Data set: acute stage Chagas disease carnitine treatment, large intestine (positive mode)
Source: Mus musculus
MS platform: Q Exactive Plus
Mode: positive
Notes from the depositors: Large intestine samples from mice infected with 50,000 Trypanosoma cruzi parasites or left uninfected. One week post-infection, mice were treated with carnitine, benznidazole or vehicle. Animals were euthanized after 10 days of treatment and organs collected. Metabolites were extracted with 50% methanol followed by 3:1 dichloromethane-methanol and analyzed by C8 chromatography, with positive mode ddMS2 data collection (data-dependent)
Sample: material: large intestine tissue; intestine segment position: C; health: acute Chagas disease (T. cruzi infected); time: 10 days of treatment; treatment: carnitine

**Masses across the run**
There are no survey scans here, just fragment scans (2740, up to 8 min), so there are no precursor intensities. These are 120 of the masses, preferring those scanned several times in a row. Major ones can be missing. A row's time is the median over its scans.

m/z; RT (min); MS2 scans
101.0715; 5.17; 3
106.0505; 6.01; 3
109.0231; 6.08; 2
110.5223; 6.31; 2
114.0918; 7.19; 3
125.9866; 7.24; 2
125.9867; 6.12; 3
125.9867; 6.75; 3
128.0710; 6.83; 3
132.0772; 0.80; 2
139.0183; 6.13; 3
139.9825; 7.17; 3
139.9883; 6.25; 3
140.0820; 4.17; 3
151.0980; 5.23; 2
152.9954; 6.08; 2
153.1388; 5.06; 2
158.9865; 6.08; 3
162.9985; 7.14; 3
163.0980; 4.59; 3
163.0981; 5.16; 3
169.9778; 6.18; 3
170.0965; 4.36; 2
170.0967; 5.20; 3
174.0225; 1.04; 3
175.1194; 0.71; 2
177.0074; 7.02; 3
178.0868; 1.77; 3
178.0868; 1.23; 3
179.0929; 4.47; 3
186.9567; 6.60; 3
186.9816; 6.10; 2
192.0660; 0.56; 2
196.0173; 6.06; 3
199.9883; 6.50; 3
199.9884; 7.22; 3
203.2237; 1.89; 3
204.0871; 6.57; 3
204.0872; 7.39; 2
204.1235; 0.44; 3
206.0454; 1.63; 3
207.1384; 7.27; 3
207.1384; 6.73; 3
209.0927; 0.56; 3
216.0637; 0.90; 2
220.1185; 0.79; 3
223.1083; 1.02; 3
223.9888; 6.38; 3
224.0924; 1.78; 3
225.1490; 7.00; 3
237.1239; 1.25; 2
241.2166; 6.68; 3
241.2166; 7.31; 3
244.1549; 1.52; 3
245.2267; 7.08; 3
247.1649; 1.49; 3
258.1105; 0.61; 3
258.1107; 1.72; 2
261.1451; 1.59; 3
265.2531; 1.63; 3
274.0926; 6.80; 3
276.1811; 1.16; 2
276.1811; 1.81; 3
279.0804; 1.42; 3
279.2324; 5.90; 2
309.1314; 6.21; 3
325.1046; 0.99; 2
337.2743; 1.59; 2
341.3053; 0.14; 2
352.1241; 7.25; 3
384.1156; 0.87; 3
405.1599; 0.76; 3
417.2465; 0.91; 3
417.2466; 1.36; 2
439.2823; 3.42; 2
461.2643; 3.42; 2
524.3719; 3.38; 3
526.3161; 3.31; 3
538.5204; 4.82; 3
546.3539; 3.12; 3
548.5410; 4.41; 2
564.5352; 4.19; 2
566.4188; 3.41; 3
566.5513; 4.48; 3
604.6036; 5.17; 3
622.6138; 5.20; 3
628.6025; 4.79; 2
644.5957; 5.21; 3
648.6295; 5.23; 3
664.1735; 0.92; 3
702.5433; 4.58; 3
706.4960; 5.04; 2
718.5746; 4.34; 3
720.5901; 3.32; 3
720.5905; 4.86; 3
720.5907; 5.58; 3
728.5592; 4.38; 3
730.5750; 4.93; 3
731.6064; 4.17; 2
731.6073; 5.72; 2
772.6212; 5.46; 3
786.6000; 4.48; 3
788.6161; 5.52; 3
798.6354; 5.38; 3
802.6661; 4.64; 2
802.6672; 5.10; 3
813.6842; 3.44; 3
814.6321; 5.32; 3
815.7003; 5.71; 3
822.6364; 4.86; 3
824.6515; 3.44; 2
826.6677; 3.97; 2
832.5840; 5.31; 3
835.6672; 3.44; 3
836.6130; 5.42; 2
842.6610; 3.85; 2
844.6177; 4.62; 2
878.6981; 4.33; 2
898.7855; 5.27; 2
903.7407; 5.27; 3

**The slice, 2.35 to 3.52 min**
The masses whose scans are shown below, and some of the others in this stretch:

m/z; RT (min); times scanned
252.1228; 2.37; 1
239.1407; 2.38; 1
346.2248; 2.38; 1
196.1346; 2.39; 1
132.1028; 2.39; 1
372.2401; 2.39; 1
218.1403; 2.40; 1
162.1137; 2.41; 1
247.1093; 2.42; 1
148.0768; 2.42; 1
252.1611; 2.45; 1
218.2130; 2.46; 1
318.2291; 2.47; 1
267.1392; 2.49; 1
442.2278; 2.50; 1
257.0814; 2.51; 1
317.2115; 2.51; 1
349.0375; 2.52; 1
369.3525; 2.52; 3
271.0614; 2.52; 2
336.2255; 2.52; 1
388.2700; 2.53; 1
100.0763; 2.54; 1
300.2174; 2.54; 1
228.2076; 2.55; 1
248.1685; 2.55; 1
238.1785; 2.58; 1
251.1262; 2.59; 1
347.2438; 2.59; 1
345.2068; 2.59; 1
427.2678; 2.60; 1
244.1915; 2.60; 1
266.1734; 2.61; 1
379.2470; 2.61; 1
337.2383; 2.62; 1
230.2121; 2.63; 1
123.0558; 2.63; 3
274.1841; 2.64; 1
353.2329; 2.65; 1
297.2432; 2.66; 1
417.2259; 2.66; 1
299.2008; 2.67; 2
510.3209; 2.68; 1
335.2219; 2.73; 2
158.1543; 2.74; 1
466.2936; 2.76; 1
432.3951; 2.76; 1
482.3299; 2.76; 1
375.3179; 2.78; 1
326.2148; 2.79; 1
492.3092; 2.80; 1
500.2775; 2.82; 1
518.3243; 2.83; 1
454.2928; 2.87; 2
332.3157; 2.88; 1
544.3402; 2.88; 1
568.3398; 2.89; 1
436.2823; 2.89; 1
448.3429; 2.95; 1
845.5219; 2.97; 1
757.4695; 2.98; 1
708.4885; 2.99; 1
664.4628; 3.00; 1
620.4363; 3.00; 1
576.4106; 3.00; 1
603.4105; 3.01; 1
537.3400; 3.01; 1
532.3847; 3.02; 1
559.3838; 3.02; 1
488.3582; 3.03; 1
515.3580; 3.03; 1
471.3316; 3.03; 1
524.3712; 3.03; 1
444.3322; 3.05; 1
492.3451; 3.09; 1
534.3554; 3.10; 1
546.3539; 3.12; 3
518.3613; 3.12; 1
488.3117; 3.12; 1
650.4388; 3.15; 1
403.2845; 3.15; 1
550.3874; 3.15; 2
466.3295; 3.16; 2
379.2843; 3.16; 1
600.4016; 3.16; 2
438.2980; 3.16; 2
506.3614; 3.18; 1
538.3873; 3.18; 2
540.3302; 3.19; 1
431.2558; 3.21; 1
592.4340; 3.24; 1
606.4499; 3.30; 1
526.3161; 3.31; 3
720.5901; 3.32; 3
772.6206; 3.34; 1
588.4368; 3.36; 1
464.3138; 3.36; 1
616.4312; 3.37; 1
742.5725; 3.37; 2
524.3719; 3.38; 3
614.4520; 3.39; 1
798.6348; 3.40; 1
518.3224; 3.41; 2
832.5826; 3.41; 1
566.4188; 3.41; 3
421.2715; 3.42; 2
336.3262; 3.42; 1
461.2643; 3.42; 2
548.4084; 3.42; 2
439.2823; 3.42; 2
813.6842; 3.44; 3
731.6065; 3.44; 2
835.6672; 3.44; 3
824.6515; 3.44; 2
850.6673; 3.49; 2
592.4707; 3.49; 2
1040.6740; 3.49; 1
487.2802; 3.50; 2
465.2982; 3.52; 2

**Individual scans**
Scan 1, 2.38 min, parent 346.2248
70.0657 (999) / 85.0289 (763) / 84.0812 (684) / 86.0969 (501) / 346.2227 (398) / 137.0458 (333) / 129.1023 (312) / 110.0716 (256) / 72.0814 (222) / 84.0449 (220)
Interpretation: [M+H]+ of CAR 10:1;O2, C17H31NO6 (rule-based lipid annotation).
Peak assignments:
  346.2227: precursor
  137.0458: C4H9O5+
  86.0969: C5H12N+
  85.0289: C4H5O2+
  84.0812: C5H10N+
  84.0449: C4H6NO+
  72.0814: C4H10N+
  70.0657: C4H8N+

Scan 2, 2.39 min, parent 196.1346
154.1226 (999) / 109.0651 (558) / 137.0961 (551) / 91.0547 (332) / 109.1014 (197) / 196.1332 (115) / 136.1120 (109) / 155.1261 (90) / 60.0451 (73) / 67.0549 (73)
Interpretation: The ion is C11H18NO2+.
Peak assignments:
  196.1332: precursor
  154.1226: C9H16NO+
  137.0961: C9H13O+
  136.1120: C9H14N+
  109.1014: C8H13+
  109.0651: C7H9O+
  91.0547: C7H7+
  67.0549: C5H7+
  60.0451: C2H6NO+

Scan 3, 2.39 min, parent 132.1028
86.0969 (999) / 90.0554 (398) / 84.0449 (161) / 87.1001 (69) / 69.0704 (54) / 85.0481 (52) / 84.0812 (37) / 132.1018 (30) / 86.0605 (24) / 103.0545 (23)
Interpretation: Ion C6H14NO2+, likely [M+H]+ of C6H13NO2; structure open. Likely class: Carboxylic acids and derivatives.
Possible structures for C6H13NO2 [M+H]+ (probability):
  Leucine, CC(C)CC(N)C(=O)O, p=0.32
  Isoleucine, CCC(C)C(N)C(=O)O, p=0.05
  something else, p=0.63
Peak assignments:
  132.1018: precursor
  90.0554: C3H8NO2+
  86.0969: C5H12N+
  84.0449: C4H6NO+
  69.0704: C5H9+

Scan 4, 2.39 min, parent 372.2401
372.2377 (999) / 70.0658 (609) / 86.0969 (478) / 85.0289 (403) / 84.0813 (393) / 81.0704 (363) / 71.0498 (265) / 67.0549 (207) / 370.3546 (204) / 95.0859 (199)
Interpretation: [M+H]+ of CAR 12:2;O2, C19H33NO6 (rule-based lipid annotation).
Peak assignments:
  372.2377: precursor
  95.0859: C7H11+
  86.0969: C5H12N+
  85.0289: C4H5O2+
  84.0813: C5H10N+
  81.0704: C6H9+
  71.0498: C4H7O+
  70.0658: C4H8N+
  67.0549: C5H7+

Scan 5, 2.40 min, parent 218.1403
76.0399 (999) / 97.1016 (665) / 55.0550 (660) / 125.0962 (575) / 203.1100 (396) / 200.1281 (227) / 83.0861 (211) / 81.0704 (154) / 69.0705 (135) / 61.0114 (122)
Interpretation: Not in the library, but it fragments like 3-hydroxynonanoyl glycine (CCCCCCC(O)CC(=O)NCC(=O)O) offset by -14.0157 = -CH2. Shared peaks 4, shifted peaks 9. Ion C10H20NO4+, neutral C10H19NO4. The formula is firmer than the structure.
Peak assignments:
  200.1281: C10H18NO3+
  125.0962: C8H13O+
  97.1016: C7H13+
  83.0861: C6H11+
  81.0704: C6H9+
  76.0399: C2H6NO2+
  69.0705: C5H9+
  55.0550: C4H7+

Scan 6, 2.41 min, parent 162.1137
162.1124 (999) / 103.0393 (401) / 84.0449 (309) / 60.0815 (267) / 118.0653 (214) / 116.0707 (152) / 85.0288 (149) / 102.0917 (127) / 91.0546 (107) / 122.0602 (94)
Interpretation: The ion is C7H16NO3+.
Peak assignments:
  162.1124: precursor
  116.0707: C5H10NO2+
  103.0393: C4H7O3+
  102.0917: C5H12NO+
  91.0546: C7H7+
  85.0288: C4H5O2+
  84.0449: C4H6NO+
  60.0815: C3H10N+

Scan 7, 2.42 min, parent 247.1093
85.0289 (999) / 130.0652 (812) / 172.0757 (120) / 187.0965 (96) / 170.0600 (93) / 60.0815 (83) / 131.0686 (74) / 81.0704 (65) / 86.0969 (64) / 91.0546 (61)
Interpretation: Ion C13H15N2O3+, likely [M+H]+ of C13H14N2O3; structure open.
Peak assignments:
  172.0757: C11H10NO+
  170.0600: C11H8NO+
  130.0652: C9H8N+
  91.0546: C7H7+
  85.0289: C4H5O2+
  81.0704: C6H9+
  60.0815: C3H10N+

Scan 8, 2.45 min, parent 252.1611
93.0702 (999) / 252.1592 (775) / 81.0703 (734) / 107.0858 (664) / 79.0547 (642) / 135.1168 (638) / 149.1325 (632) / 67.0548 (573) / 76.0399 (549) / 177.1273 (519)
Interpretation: The ion is C14H22NO3+. Likely class: Carboxylic acids and derivatives.
Peak assignments:
  252.1592: precursor
  177.1273: C12H17O+
  149.1325: C11H17+
  135.1168: C10H15+
  107.0858: C8H11+
  93.0702: C7H9+
  81.0703: C6H9+
  79.0547: C6H7+
  76.0399: C2H6NO2+
  67.0548: C5H7+

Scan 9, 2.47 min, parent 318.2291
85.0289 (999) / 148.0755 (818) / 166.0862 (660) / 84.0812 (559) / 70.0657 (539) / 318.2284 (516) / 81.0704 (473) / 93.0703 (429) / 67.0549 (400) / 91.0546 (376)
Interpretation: Level 3: CAR 9:0;O | C16H31NO5 | [M+H]+.
Peak assignments:
  318.2284: precursor
  166.0862: C9H12NO2+
  148.0755: C9H10NO+
  93.0703: C7H9+
  91.0546: C7H7+
  85.0289: C4H5O2+
  84.0812: C5H10N+
  81.0704: C6H9+
  70.0657: C4H8N+
  67.0549: C5H7+

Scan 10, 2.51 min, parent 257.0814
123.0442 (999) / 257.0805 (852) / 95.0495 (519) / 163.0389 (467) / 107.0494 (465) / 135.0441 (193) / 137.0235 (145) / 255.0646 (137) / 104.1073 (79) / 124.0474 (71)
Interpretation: C15H12O4, seen as [M+H]+. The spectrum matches Dihydrodaidzein, O=C1c2ccc(O)cc2OCC1c1ccc(O)cc1 (MSI level 2).
Peak assignments:
  257.0805: precursor
  163.0389: C9H7O3+ from *C1COc2cc(O)ccc2C1=O
  137.0235: C7H5O3+
  135.0441: C8H7O2+
  123.0442: C7H7O2+
  107.0494: C7H7O+
  95.0495: C6H7O+ from *c1ccc(O)cc1

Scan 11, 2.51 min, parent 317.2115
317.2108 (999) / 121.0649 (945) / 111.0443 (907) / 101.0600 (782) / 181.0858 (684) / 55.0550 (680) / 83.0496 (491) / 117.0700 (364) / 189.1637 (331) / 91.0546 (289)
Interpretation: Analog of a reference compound (CCC=CCC(O)C=CC1C(O)CC2OC(=CCCCC(=O)O)CC21); mass difference -34.0055, -H2O2. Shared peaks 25, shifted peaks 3. That gives C20H28O3 ([M+H]+). The link is tentative.
Peak assignments:
  317.2108: precursor
  181.0858: C10H13O3+
  121.0649: C8H9O+
  117.0700: C9H9+
  111.0443: C6H7O2+
  101.0600: C5H9O2+
  91.0546: C7H7+
  83.0496: C5H7O+
  55.0550: C4H7+

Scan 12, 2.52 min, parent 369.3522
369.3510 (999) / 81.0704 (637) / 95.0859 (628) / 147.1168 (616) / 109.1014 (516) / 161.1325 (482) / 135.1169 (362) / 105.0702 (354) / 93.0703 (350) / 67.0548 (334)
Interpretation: Precursor ion composition C27H45+; no structure assigned.
Peak assignments:
  369.3510: precursor
  161.1325: C12H17+
  147.1168: C11H15+
  135.1169: C10H15+
  109.1014: C8H13+
  105.0702: C8H9+
  95.0859: C7H11+
  93.0703: C7H9+
  81.0704: C6H9+
  67.0548: C5H7+

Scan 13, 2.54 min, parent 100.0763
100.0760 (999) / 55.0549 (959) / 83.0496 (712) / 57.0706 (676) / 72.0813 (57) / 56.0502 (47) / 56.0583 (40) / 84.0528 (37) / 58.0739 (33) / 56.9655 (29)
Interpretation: The ion is C5H10NO+.
Peak assignments:
  100.0760: precursor
  83.0496: C5H7O+
  72.0813: C4H10N+
  57.0706: C4H9+
  56.0502: C3H6N+
  55.0549: C4H7+

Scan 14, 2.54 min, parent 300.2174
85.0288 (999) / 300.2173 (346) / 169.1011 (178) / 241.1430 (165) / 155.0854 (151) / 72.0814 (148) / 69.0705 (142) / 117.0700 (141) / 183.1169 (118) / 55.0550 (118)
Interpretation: Lipid: CAR 9:1 (C16H29NO4, [M+H]+).
Peak assignments:
  300.2173: precursor
  241.1430: C13H21O4+
  183.1169: C14H15+
  169.1011: C13H13+
  155.0854: C12H11+
  117.0700: C9H9+
  85.0288: C4H5O2+
  72.0814: C4H10N+
  69.0705: C5H9+
  55.0550: C4H7+

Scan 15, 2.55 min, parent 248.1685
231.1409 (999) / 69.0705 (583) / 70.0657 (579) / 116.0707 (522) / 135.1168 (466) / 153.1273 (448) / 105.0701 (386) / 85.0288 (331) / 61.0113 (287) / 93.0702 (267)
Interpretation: Formula only (level 4): ion C12H26NO2S+; adduct uncertain.
Peak assignments:
  231.1409: C12H23O2S+
  153.1273: C10H17O+
  135.1168: C10H15+
  116.0707: C5H10NO2+
  105.0701: C8H9+
  93.0702: C7H9+
  85.0288: C4H5O2+
  70.0657: C4H8N+
  69.0705: C5H9+
  61.0113: C2H5S+

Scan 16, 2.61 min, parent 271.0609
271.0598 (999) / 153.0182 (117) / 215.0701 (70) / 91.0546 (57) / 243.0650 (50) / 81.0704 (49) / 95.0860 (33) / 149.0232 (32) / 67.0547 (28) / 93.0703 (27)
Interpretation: Precursor ion composition C15H11O5+; no structure assigned.
Peak assignments:
  271.0598: precursor
  243.0650: C14H11O4+
  215.0701: C13H11O3+
  153.0182: C7H5O4+
  149.0232: C8H5O3+
  91.0546: C7H7+

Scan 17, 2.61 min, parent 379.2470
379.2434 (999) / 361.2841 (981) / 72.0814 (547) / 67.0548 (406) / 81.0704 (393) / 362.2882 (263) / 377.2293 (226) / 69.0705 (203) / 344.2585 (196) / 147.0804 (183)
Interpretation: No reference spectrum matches. No confident formula. Fragments with one fitting formula: 81.0704 C6H9+, 72.0814 C4H10N+, 69.0705 C5H9+, 67.0548 C5H7+.

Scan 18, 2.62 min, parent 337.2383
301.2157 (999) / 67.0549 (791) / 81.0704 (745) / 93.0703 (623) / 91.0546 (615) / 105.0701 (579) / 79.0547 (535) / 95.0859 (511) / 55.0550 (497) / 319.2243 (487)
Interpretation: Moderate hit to PGB1, CCCCCC(O)C=CC1=C(CCCCCCC(=O)O)C(=O)CC1; C20H32O4 as [M+H]+. The formula is firmer than the structure.
Peak assignments:
  301.2157: C20H29O2+
  105.0701: C8H9+
  95.0859: C7H11+
  93.0703: C7H9+
  91.0546: C7H7+
  81.0704: C6H9+
  79.0547: C6H7+
  67.0549: C5H7+
  55.0550: C4H7+

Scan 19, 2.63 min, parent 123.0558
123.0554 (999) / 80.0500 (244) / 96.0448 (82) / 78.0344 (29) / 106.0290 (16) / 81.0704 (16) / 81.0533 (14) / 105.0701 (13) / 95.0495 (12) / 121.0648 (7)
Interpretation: [M+H]+, C6H6N2O, NC(=O)c1cccnc1, Nicotinamide [level 2] The isomer Isonicotinamide (NC(=O)c1ccncc1) fits about as well.
Peak assignments:
  123.0554: precursor
  106.0290: C6H4NO+
  96.0448: C5H6NO+
  80.0500: C5H6N+
  78.0344: C5H4N+

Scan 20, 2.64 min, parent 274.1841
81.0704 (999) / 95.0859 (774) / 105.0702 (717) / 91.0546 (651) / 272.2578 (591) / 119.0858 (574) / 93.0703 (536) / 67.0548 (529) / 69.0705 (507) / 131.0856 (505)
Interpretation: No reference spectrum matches. Candidate ion formulas, none certain: C14H28NO2S+, score 0.86. The first would be C14H27NO2S as [M+H]+. Under C14H28NO2S+: fragment formulas: 131.0856 C10H11+, 119.0858 C9H11+, 105.0702 C8H9+, 95.0859 C7H11+, 93.0703 C7H9+, 91.0546 C7H7+, 81.0704 C6H9+, 69.0705 C5H9+, 67.0548 C5H7+.

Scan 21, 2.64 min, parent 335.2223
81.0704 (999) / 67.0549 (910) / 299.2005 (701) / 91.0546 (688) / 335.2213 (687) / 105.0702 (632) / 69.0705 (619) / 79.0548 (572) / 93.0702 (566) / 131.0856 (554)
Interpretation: The ion is C20H31O4+.
Peak assignments:
  335.2213: precursor
  299.2005: C20H27O2+
  131.0856: C10H11+
  105.0702: C8H9+
  93.0702: C7H9+
  91.0546: C7H7+
  81.0704: C6H9+
  79.0548: C6H7+
  69.0705: C5H9+
  67.0549: C5H7+

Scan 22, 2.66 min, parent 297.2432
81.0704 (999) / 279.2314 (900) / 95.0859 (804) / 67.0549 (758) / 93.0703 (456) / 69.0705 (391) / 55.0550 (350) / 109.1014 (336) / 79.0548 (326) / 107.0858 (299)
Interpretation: The ion is C18H33O3+.
Peak assignments:
  279.2314: C18H31O2+
  109.1014: C8H13+
  107.0858: C8H11+
  95.0859: C7H11+
  93.0703: C7H9+
  81.0704: C6H9+
  79.0548: C6H7+
  69.0705: C5H9+
  67.0549: C5H7+
  55.0550: C4H7+

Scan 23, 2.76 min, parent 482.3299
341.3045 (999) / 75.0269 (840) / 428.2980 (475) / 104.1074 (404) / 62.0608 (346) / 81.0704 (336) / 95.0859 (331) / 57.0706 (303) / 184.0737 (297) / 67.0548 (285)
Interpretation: The ion is C27H48NO4S+. Likely class: Steroids and steroid derivatives.
Peak assignments:
  428.2980: C27H42NOS+
  341.3045: C21H41O3+
  104.1074: C5H14NO+
  95.0859: C7H11+
  81.0704: C6H9+
  75.0269: C3H7S+
  67.0548: C5H7+
  62.0608: C2H8NO+
  57.0706: C4H9+

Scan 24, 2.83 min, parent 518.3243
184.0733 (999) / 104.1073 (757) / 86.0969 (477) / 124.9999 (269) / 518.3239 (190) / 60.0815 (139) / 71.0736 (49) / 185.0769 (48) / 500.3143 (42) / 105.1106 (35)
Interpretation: The ion is C24H50NNaO7P+. Likely class: Glycerophospholipids. Another ion of the same compound would help confirm this.
Peak assignments:
  518.3239: precursor
  500.3143: C24H48NNaO6P+
  104.1073: C5H14NO+
  86.0969: C5H12N+
  60.0815: C3H10N+

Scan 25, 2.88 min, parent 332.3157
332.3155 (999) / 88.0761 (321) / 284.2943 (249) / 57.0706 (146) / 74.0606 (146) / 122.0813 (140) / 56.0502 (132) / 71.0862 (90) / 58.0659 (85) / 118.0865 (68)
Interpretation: The ion is C19H42NO3+.
Peak assignments:
  332.3155: precursor
  284.2943: C18H38NO+
  122.0813: C4H12NO3+
  118.0865: C5H12NO2+
  88.0761: C4H10NO+
  74.0606: C3H8NO+
  71.0862: C5H11+
  58.0659: C3H8N+
  57.0706: C4H9+
  56.0502: C3H6N+

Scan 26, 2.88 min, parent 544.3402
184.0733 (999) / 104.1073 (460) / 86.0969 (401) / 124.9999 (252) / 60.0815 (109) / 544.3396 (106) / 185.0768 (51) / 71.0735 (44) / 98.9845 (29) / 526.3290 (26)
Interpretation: The ion is C26H52NNaO7P+. Another ion of the same compound would help confirm this.
Peak assignments:
  544.3396: precursor
  104.1073: C5H14NO+
  86.0969: C5H12N+
  60.0815: C3H10N+

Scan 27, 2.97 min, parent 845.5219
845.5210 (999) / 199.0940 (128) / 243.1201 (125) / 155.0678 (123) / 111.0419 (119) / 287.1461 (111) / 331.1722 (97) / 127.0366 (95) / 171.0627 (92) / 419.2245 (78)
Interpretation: Ion C42H78NaO15+, likely [M+Na]+ of C42H78O15; structure open.
Possible structures for C42H78O15 [M+Na]+ (probability):
  Triton X-100.14, CC(C)(C)CC(C)(C)c1ccc(OCCOCCOCCOCCOCCOCCOCCOCCOCCOCCOCCOCCOCCOCCO)cc1, p=0.41
  CCCCCCCCc1ccc(OCCOCCOCCOCCOCCOCCOCCOCCOCCOCCOCCOCCOCCOCCO)cc1, p=0.16
  something else, p=0.43
Peak assignments:
  845.5210: precursor
  331.1722: C14H28NaO7+
  287.1461: C12H24NaO6+
  243.1201: C10H20NaO5+
  199.0940: C8H16NaO4+
  171.0627: C6H12NaO4+
  155.0678: C6H12NaO3+
  127.0366: C4H8NaO3+
  111.0419: C4H8NaO2+

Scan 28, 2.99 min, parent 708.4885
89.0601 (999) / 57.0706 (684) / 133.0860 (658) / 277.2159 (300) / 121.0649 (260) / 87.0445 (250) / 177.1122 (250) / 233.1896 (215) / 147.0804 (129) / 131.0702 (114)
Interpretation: Likely Octoxynol-11, CC(C)(C)CC(C)(C)c1ccc(OCCOCCOCCOCCOCCOCCOCCOCCOCCOCCOCCO)cc1 (C36H66O12, [M+NH4]+). Likely class: Benzene and substituted derivatives.
Possible structures for C36H66O12 [M+NH4]+ (probability):
  Octoxynol-11, CC(C)(C)CC(C)(C)c1ccc(OCCOCCOCCOCCOCCOCCOCCOCCOCCOCCOCCO)cc1, p=0.74
  CCCCCCCCc1ccc(OCCOCCOCCOCCOCCOCCOCCOCCOCCOCCOCCO)cc1, p=0.03
  something else, p=0.23
Peak assignments:
  277.2159: C18H29O2+ from *CCOCCOc1ccc(C(C)(C)CC(C)(C)C)cc1
  233.1896: C16H25O+ from *CCOc1ccc(C(C)(C)CC(C)(C)C)cc1
  177.1122: C8H17O4+ from *CCOCCOCCOCCO
  147.0804: C10H11O+
  133.0860: C6H13O3+ from *CCOCCOCCO
  131.0702: C6H11O3+
  121.0649: C8H9O+
  89.0601: C4H9O2+ from *CCOCCO
  87.0445: C4H7O2+
  57.0706: C4H9+ from *C(C)(C)C

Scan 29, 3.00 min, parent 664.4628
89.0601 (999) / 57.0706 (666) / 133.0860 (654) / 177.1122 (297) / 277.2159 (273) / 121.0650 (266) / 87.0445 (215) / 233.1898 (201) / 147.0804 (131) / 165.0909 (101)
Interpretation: Level 3: related to the [M+NH4]+ ion of Nonoxynol-9, CCCCCCCCCc1ccc(OCCOCCOCCOCCOCCOCCOCCOCCOCCO)cc1, with +CH2O (+30.0106 Da). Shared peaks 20, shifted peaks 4. Ion C34H66NO11+, neutral C34H62O11. The scaffold is a hypothesis.
Peak assignments:
  277.2159: C18H29O2+
  177.1122: C8H17O4+
  165.0909: C10H13O2+
  147.0804: C10H11O+
  133.0860: C6H13O3+
  121.0650: C8H9O+
  89.0601: C4H9O2+
  87.0445: C4H7O2+
  57.0706: C4H9+

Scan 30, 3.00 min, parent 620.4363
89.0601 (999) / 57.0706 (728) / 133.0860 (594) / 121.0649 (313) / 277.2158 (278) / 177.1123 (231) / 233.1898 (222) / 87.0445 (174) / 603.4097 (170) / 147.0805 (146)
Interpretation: Level 3: related to the [M+NH4]+ ion of Nonoxynol-9, CCCCCCCCCc1ccc(OCCOCCOCCOCCOCCOCCOCCOCCOCCO)cc1, with -CH2 (-14.0157 Da). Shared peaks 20, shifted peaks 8. Formula C32H58O10, [M+NH4]+. Probably one CH2 fewer (demethylated form or lower homolog); the site is not known. The link is tentative.
Peak assignments:
  603.4097: C32H59O10+
  277.2158: C18H29O2+
  233.1898: C16H25O+
  177.1123: C8H17O4+
  147.0805: C10H11O+
  133.0860: C6H13O3+
  121.0649: C8H9O+
  89.0601: C4H9O2+
  87.0445: C4H7O2+
  57.0706: C4H9+

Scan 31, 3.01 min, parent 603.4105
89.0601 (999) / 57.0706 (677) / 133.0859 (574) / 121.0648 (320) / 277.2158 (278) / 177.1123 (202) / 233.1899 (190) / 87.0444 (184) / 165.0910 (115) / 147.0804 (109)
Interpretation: Appears at about the same time as scan 30, and the two masses fit one molecule, C32H58O10, as [M+NH4]+ there and [M+H]+ here. [M+H]+ of C32H58O10; best candidate, uncertain: Igepal CA, CC(C)(C)CC(C)(C)c1ccc(OCCOCCOCCOCCOCCOCCOCCOCCOCCO)cc1. Likely class: Benzene and substituted derivatives.
Possible structures for C32H58O10 [M+H]+ (probability):
  Igepal CA, CC(C)(C)CC(C)(C)c1ccc(OCCOCCOCCOCCOCCOCCOCCOCCOCCO)cc1, p=0.58
  something else, p=0.42
Peak assignments:
  277.2158: C18H29O2+
  233.1899: C16H25O+
  177.1123: C8H17O4+
  165.0910: C10H13O2+
  147.0804: C10H11O+
  133.0859: C6H13O3+
  121.0648: C8H9O+
  89.0601: C4H9O2+
  87.0444: C4H7O2+
  57.0706: C4H9+

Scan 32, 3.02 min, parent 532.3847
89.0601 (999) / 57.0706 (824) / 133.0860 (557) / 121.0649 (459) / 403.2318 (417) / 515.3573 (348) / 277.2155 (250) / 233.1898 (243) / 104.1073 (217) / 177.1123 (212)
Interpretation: The ion is C28H54NO8+.
Peak assignments:
  515.3573: C28H51O8+
  403.2318: C20H35O8+
  277.2155: C18H29O2+
  233.1898: C16H25O+
  121.0649: C8H9O+
  57.0706: C4H9+

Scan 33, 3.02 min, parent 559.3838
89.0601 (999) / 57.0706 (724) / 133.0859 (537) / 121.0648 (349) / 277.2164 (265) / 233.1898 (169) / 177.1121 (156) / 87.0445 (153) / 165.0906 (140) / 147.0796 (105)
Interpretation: [M+H]+ of C30H54O9; best candidate, uncertain: Anapoe-X-114, CC(C)(C)CC(C)(C)c1ccc(OCCOCCOCCOCCOCCOCCOCCOCCO)cc1. Likely class: Benzene and substituted derivatives.
Possible structures for C30H54O9 [M+H]+ (probability):
  Anapoe-X-114, CC(C)(C)CC(C)(C)c1ccc(OCCOCCOCCOCCOCCOCCOCCOCCO)cc1, p=0.70
  something else, p=0.30
Peak assignments:
  277.2164: C18H29O2+
  233.1898: C16H25O+
  177.1121: C8H17O4+
  165.0906: C10H13O2+
  133.0859: C6H13O3+
  121.0648: C8H9O+
  89.0601: C4H9O2+
  87.0445: C4H7O2+
  57.0706: C4H9+

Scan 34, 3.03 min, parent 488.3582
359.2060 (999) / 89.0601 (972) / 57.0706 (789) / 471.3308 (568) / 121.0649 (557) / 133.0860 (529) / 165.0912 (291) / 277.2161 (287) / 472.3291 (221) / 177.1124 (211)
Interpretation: The ion is C26H50NO7+. Likely class: Benzene and substituted derivatives.
Peak assignments:
  472.3291: C25H46NO7+
  471.3308: C26H47O7+
  359.2060: C18H31O7+
  165.0912: C10H13O2+
  121.0649: C8H9O+
  57.0706: C4H9+

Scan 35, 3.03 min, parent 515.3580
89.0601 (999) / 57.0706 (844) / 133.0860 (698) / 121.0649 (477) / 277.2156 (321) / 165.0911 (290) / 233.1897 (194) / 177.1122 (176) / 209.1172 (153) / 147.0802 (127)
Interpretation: Likely CC(C)(C)CC(C)(C)c1ccc(OCCOCCOCCOCCOCCOCCOCCO)cc1 (C28H50O8, [M+H]+). Likely class: Benzene and substituted derivatives.
Possible structures for C28H50O8 [M+H]+ (probability):
  CC(C)(C)CC(C)(C)c1ccc(OCCOCCOCCOCCOCCOCCOCCO)cc1, p=0.72
  something else, p=0.28
Peak assignments:
  277.2156: C18H29O2+ from *CCOCCOc1ccc(C(C)(C)CC(C)(C)C)cc1
  233.1897: C16H25O+ from *CCOc1ccc(C(C)(C)CC(C)(C)C)cc1
  209.1172: C12H17O3+
  165.0911: C10H13O2+
  147.0802: C10H11O+
  121.0649: C8H9O+
  57.0706: C4H9+ from *C(C)(C)C

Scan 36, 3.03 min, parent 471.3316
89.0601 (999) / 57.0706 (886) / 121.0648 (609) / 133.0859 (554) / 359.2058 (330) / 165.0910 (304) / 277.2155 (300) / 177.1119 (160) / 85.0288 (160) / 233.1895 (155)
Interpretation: Likely CC(C)(C)CC(C)(C)c1ccc(OCCOCCOCCOCCOCCOCCO)cc1 (C26H46O7, [M+H]+). Likely class: Benzene and substituted derivatives.
Possible structures for C26H46O7 [M+H]+ (probability):
  CC(C)(C)CC(C)(C)c1ccc(OCCOCCOCCOCCOCCOCCO)cc1, p=0.76
  something else, p=0.24
Peak assignments:
  359.2058: C18H31O7+ from *c1ccc(OCCOCCOCCOCCOCCOCCO)cc1
  277.2155: C18H29O2+ from *CCOCCOc1ccc(C(C)(C)CC(C)(C)C)cc1
  233.1895: C16H25O+ from *CCOc1ccc(C(C)(C)CC(C)(C)C)cc1
  165.0910: C10H13O2+
  121.0648: C8H9O+
  85.0288: C4H5O2+
  57.0706: C4H9+ from *C(C)(C)C

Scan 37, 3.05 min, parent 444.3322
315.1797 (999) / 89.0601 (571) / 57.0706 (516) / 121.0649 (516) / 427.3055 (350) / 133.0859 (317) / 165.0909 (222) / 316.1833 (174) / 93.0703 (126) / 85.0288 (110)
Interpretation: Likely CC(C)(C)CC(C)(C)c1ccc(OCCOCCOCCOCCOCCO)cc1 (C24H42O6, [M+NH4]+). Likely class: Benzene and substituted derivatives.
Possible structures for C24H42O6 [M+NH4]+ (probability):
  CC(C)(C)CC(C)(C)c1ccc(OCCOCCOCCOCCOCCO)cc1, p=0.76
  something else, p=0.24
Peak assignments:
  427.3055: C24H43O6+
  315.1797: C16H27O6+ from *c1ccc(OCCOCCOCCOCCOCCO)cc1
  165.0909: C10H13O2+
  121.0649: C8H9O+
  93.0703: C7H9+
  85.0288: C4H5O2+
  57.0706: C4H9+ from *C(C)(C)C

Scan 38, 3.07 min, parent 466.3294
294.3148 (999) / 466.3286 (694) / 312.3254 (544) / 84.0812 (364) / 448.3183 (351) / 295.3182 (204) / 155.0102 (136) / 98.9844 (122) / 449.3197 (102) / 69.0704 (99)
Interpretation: The ion is C23H49NO6P+. Likely class: Glycerophospholipids.
Peak assignments:
  466.3286: precursor
  448.3183: C23H47NO5P+
  312.3254: C20H42NO+
  294.3148: C20H40N+
  155.0102: C3H8O5P+
  98.9844: H4O4P+
  84.0812: C5H10N+
  69.0704: C5H9+

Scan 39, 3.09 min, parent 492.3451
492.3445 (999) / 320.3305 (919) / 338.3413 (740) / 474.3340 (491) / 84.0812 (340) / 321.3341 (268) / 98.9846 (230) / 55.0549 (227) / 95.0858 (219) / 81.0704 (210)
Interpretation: The ion is C25H51NO6P+.
Peak assignments:
  492.3445: precursor
  474.3340: C25H49NO5P+
  338.3413: C22H44NO+
  320.3305: C22H42N+
  98.9846: H4O4P+
  95.0858: C7H11+
  84.0812: C5H10N+
  81.0704: C6H9+
  55.0549: C4H7+

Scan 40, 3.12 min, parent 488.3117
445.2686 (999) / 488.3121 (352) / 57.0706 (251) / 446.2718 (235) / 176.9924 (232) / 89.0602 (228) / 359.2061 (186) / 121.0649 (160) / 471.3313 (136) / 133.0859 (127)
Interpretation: Tentatively the lipid LPE O-18:1 (C23H48NO6P, [M+Na]+).
Peak assignments:
  488.3121: precursor
  445.2686: C21H43NaO6P+
  176.9924: C3H7NaO5P+
  121.0649: C8H9O+
  57.0706: C4H9+

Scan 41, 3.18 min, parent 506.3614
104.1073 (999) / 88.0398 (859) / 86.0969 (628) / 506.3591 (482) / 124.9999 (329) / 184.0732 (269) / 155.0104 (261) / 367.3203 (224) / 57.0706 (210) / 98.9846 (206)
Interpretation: Tentative composition C26H53NO6P+. Likely class: Glycerophospholipids.
Peak assignments:
  506.3591: precursor
  367.3203: C23H43O3+
  184.0732: C5H15NO4P+
  155.0104: C3H8O5P+
  124.9999: C2H6O4P+
  104.1073: C5H14NO+
  98.9846: H4O4P+
  88.0398: C3H6NO2+
  86.0969: C5H12N+
  57.0706: C4H9+

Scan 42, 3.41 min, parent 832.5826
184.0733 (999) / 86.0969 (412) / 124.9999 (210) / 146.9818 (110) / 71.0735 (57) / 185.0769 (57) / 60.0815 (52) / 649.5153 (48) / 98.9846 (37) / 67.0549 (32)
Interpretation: Lipid PC 40:7 (C48H82NO8P, [M+H]+); chains and positions are not fixed.
Peak assignments:
  184.0733: C5H15NO4P+
  124.9999: C2H6O4P+
  86.0969: C5H12N+
  60.0815: C3H10N+

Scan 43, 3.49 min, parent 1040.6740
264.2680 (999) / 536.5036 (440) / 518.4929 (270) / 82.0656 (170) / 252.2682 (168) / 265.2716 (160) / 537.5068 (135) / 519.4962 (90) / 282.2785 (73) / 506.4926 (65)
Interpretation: Ion C52H98NO19+, likely [M+H]+ of C52H97NO19; structure open.
Peak assignments:
  518.4929: C34H64NO2+
  506.4926: C33H64NO2+
  282.2785: C18H36NO+
  264.2680: C18H34N+
  252.2682: C17H34N+
  82.0656: C5H8N+

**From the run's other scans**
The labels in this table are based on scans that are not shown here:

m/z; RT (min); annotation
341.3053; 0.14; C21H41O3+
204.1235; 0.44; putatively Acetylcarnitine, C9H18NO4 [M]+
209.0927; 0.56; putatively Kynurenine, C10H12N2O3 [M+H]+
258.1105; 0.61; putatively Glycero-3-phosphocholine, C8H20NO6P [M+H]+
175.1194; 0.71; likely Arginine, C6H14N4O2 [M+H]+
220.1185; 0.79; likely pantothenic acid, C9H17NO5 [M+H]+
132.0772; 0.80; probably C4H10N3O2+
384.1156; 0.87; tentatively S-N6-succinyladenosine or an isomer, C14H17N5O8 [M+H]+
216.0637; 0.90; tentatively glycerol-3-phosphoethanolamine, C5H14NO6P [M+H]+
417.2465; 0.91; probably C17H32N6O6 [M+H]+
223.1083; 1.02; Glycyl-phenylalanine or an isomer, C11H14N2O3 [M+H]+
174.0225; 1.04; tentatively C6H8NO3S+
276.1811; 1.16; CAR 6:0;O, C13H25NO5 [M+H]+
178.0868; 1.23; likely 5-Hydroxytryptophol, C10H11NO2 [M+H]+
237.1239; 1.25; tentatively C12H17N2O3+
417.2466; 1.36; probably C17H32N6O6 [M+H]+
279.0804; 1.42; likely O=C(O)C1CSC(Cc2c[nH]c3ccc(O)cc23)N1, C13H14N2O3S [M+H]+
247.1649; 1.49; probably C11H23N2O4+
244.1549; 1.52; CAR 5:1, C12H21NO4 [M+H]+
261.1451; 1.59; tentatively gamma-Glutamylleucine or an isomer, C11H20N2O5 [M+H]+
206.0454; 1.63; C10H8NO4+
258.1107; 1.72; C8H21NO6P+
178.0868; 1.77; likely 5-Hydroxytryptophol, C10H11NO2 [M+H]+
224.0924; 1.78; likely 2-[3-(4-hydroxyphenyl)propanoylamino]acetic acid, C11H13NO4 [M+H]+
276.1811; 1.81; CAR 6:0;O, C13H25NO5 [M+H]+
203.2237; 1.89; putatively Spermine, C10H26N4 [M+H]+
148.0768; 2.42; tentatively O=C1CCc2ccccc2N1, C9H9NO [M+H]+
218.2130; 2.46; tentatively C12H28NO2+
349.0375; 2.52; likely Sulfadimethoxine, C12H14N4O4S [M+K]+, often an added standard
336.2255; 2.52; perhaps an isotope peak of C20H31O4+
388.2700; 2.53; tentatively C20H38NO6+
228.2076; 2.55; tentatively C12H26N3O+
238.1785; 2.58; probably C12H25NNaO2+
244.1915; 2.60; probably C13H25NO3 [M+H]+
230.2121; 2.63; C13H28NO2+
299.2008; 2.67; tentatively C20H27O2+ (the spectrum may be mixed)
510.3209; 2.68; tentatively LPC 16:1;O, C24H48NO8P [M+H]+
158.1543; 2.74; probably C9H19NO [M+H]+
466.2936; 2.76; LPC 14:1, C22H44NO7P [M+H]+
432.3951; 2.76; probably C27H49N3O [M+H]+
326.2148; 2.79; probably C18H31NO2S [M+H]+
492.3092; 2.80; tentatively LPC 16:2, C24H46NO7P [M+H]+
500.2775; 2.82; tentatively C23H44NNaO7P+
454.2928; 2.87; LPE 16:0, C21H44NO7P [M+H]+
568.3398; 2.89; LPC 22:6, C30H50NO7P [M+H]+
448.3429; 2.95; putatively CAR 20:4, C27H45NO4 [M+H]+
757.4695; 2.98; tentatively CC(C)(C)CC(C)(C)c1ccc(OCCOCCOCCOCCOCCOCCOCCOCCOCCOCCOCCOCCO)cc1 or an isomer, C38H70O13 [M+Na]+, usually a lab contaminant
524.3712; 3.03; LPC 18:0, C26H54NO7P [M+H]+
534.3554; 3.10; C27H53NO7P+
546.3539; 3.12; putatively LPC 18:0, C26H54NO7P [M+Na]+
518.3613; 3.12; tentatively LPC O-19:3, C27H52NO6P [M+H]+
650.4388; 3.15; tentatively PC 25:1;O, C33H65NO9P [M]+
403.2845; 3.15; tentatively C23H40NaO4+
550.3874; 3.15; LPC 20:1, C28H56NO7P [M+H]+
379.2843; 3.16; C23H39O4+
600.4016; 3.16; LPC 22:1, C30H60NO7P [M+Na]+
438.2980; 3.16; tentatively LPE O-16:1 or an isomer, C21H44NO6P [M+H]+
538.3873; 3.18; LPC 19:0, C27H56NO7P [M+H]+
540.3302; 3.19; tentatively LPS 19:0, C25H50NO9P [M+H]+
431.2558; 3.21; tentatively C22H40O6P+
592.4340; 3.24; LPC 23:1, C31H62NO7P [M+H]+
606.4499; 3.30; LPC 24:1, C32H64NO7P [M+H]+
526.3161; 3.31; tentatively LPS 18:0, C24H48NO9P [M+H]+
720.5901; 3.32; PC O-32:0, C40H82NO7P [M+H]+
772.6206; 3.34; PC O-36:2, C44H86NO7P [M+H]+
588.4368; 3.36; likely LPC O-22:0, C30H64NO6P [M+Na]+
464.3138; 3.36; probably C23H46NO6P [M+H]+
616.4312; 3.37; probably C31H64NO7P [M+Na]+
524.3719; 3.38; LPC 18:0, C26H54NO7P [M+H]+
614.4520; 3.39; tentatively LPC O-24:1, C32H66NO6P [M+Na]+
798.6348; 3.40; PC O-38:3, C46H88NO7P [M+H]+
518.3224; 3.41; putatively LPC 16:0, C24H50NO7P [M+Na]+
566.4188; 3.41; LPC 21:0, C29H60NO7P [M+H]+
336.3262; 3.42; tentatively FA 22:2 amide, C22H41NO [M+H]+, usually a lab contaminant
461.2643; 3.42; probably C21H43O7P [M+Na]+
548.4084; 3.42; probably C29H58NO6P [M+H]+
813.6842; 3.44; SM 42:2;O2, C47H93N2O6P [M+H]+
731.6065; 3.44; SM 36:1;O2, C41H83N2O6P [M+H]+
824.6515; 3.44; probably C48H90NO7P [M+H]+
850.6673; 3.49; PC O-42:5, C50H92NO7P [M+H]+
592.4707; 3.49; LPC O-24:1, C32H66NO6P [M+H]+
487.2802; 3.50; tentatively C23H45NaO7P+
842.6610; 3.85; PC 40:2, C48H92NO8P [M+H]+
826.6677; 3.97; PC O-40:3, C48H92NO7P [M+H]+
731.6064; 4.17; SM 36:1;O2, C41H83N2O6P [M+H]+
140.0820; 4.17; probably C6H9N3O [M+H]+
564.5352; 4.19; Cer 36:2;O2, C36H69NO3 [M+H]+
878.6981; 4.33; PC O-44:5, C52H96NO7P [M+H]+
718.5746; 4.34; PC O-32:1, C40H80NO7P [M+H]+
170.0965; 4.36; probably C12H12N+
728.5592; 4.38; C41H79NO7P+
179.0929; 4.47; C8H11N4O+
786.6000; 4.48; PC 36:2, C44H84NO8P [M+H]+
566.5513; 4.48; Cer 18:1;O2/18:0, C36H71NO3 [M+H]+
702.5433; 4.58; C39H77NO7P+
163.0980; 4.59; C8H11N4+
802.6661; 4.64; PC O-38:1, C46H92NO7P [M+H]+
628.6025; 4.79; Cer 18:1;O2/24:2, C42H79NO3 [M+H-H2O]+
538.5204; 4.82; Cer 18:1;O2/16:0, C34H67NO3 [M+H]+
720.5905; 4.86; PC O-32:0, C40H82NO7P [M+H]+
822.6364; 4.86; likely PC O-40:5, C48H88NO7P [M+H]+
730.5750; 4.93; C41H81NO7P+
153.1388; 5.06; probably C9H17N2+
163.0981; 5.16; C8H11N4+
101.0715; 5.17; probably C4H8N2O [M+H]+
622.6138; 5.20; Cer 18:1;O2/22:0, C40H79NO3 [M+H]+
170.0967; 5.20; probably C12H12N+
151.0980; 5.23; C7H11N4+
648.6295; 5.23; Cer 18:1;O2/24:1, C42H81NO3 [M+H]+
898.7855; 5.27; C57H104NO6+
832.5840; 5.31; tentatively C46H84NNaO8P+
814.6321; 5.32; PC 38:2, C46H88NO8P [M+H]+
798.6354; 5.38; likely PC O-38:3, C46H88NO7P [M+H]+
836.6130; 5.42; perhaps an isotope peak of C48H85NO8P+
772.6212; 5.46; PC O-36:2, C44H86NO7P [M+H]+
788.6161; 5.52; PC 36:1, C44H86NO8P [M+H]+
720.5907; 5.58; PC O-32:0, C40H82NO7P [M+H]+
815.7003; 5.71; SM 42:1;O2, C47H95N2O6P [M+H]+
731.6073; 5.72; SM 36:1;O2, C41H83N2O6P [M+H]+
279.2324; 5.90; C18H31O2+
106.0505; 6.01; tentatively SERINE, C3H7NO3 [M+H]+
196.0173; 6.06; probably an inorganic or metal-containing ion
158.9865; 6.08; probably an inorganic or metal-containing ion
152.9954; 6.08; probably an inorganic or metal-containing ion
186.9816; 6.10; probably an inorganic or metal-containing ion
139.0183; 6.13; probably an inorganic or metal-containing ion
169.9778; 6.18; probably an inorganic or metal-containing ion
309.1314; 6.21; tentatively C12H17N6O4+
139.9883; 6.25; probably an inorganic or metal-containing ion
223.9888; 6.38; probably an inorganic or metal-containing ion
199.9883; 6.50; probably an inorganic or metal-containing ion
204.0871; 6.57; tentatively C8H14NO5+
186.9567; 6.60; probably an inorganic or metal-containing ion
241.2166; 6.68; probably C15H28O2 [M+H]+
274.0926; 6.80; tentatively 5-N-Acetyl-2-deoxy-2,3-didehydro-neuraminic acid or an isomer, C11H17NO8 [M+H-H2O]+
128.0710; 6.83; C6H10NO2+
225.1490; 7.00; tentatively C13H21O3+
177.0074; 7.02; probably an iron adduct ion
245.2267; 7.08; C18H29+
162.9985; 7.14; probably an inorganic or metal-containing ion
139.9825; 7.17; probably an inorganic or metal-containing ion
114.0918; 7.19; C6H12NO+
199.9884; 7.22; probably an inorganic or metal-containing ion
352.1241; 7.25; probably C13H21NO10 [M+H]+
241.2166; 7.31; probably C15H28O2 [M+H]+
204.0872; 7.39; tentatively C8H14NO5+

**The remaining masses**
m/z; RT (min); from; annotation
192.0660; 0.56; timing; probably [M+H-NH3]+ of the molecule that gives 209.0927 (putatively Kynurenine)
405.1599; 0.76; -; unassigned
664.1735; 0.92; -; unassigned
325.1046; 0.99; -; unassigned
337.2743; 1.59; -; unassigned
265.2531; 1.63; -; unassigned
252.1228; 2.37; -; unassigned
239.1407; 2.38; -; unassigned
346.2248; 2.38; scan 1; CAR 10:1;O2, C17H31NO6 [M+H]+
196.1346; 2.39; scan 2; C11H18NO2+
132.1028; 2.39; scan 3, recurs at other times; probably C6H13NO2 [M+H]+ (perhaps background, or a peak's tail)
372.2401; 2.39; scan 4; CAR 12:2;O2, C19H33NO6 [M+H]+
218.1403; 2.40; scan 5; C10H20NO4+
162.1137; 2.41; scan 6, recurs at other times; C7H16NO3+ (perhaps background, or a peak's tail)
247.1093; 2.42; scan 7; probably C13H14N2O3 [M+H]+
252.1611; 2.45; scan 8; C14H22NO3+
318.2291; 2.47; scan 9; CAR 9:0;O, C16H31NO5 [M+H]+
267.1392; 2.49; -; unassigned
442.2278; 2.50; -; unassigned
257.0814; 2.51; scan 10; putatively Dihydrodaidzein, C15H12O4 [M+H]+
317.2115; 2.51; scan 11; probably C20H28O3 [M+H]+
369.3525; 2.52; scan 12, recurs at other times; C27H45+ (perhaps background, or a peak's tail)
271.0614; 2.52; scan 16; C15H11O5+
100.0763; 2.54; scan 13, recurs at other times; C5H10NO+ (perhaps background, or a peak's tail)
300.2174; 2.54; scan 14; CAR 9:1, C16H29NO4 [M+H]+
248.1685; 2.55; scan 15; C12H26NO2S+
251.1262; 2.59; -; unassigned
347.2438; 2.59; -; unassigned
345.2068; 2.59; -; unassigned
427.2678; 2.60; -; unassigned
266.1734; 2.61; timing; probably [M+Na]+ of the molecule that gives 244.1915 (C13H25NO3)
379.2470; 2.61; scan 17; unassigned
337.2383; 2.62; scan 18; tentatively PGB1 or an isomer, C20H32O4 [M+H]+
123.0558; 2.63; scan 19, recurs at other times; putatively Nicotinamide or an isomer, C6H6N2O [M+H]+ (perhaps background, or a peak's tail)
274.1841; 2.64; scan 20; unassigned
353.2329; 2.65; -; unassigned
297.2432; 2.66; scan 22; C18H33O3+
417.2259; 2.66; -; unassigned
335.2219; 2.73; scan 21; C20H31O4+
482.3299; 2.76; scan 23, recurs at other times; C27H48NO4S+ (perhaps background, or a peak's tail)
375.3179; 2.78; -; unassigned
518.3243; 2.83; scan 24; probably C24H50NNaO7P+
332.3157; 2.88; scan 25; C19H42NO3+
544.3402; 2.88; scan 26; probably C26H52NNaO7P+
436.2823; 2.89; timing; probably [M+H-H2O]+ of the molecule that gives 454.2928 (LPE 16:0)
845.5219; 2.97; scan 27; probably C42H78O15 [M+Na]+
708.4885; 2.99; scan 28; likely Octoxynol-11, C36H66O12 [M+NH4]+, usually a lab contaminant
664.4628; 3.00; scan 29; probably C34H62O11 [M+NH4]+, in a PEG-type series, so probably a contaminant
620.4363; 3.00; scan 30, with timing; probably [M+NH4]+ of the molecule that gives 603.4105 (tentatively Igepal CA), usually a lab contaminant
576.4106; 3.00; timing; probably [M+NH4]+ of the molecule that gives 559.3838 (tentatively Anapoe-X-114), usually a lab contaminant
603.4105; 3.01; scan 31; tentatively Igepal CA, C32H58O10 [M+H]+, usually a lab contaminant
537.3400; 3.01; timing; probably [M+Na]+ of the molecule that gives 515.3580 (C28H50O8), usually a lab contaminant
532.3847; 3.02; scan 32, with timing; probably [M+NH4]+ of the molecule that gives 515.3580 (C28H50O8), usually a lab contaminant
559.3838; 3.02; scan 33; tentatively Anapoe-X-114, C30H54O9 [M+H]+, usually a lab contaminant
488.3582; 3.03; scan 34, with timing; probably [M+NH4]+ of the molecule that gives 471.3316 (C26H46O7), usually a lab contaminant
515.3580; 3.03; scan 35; likely CC(C)(C)CC(C)(C)c1ccc(OCCOCCOCCOCCOCCOCCOCCO)cc1, C28H50O8 [M+H]+, usually a lab contaminant
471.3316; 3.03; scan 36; likely CC(C)(C)CC(C)(C)c1ccc(OCCOCCOCCOCCOCCOCCO)cc1, C26H46O7 [M+H]+, usually a lab contaminant
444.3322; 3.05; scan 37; likely CC(C)(C)CC(C)(C)c1ccc(OCCOCCOCCOCCOCCO)cc1, C24H42O6 [M+NH4]+, usually a lab contaminant
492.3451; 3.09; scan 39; C25H51NO6P+
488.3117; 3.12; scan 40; tentatively LPE O-18:1, C23H48NO6P [M+Na]+
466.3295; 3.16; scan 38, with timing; probably [M+H]+ of the molecule that gives 488.3117 (tentatively LPE O-18:1)
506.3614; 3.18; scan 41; tentatively C26H53NO6P+
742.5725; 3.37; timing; probably [M+Na]+ of the molecule that gives 720.5901 (PC O-32:0)
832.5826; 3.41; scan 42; PC 40:7, C48H82NO8P [M+H]+
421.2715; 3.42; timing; probably [M+H-H2O]+ of the molecule that gives 461.2643 (C21H43O7P)
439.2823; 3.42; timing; probably [M+H]+ of the molecule that gives 461.2643 (C21H43O7P)
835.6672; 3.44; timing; probably [M+Na]+ of the molecule that gives 813.6842 (SM 42:2;O2)
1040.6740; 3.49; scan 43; probably C52H97NO19 [M+H]+
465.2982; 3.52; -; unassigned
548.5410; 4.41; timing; probably [M+H-H2O]+ of the molecule that gives 566.5513 (Cer 18:1;O2/18:0)
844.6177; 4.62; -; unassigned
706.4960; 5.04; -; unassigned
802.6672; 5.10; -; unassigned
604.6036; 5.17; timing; probably [M+H-H2O]+ of the molecule that gives 622.6138 (Cer 18:1;O2/22:0)
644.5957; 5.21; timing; probably [M+Na]+ of the molecule that gives 622.6138 (Cer 18:1;O2/22:0)
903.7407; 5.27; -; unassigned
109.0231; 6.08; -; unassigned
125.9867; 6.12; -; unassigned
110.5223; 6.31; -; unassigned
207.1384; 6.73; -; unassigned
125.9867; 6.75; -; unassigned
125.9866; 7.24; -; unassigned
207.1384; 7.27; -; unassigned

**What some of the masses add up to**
- At 0.56 min, 2 masses probably come from one molecule, putatively Kynurenine (C10H12N2O3): 209.0927 [M+H]+ and 192.0660 [M+H-NH3]+.
- At 2.60 min, 2 masses probably come from one molecule, C13H25NO3: 244.1915 [M+H]+ and 266.1734 [M+Na]+.
- At 2.87 min, 2 masses probably come from one molecule, LPE 16:0 (C21H44NO7P): 454.2928 [M+H]+ and 436.2823 [M+H-H2O]+.
- At 3.01 min, 2 masses probably come from one molecule, tentatively Igepal CA (C32H58O10), usually a lab contaminant: 603.4105 [M+H]+ and 620.4363 [M+NH4]+.
- At 3.02 min, 2 masses probably come from one molecule, tentatively Anapoe-X-114 (C30H54O9), usually a lab contaminant: 559.3838 [M+H]+ and 576.4106 [M+NH4]+.
- At 3.03 min, 3 masses probably come from one molecule, likely CC(C)(C)CC(C)(C)c1ccc(OCCOCCOCCOCCOCCOCCOCCO)cc1 (C28H50O8), usually a lab contaminant: 515.3580 [M+H]+, 537.3400 [M+Na]+ and 532.3847 [M+NH4]+.
- At 3.03 min, 2 masses probably come from one molecule, likely CC(C)(C)CC(C)(C)c1ccc(OCCOCCOCCOCCOCCOCCO)cc1 (C26H46O7), usually a lab contaminant: 471.3316 [M+H]+ and 488.3582 [M+NH4]+.
- At 3.12 min, 2 masses probably come from one molecule, tentatively LPE O-18:1 (C23H48NO6P): 488.3117 [M+Na]+ and 466.3295 [M+H]+.
- At 3.32 min, 2 masses probably come from one molecule, PC O-32:0 (C40H82NO7P): 720.5901 [M+H]+ and 742.5725 [M+Na]+.
- At 3.42 min, 3 masses probably come from one molecule, C21H43O7P: 461.2643 [M+Na]+, 439.2823 [M+H]+ and 421.2715 [M+H-H2O]+.
- At 3.44 min, 2 masses probably come from one molecule, SM 42:2;O2 (C47H93N2O6P): 813.6842 [M+H]+ and 835.6672 [M+Na]+.
- At 4.48 min, 2 masses probably come from one molecule, Cer 18:1;O2/18:0 (C36H71NO3): 566.5513 [M+H]+ and 548.5410 [M+H-H2O]+.
- At 5.20 min, 3 masses probably come from one molecule, Cer 18:1;O2/22:0 (C40H79NO3): 622.6138 [M+H]+, 644.5957 [M+Na]+ and 604.6036 [M+H-H2O]+.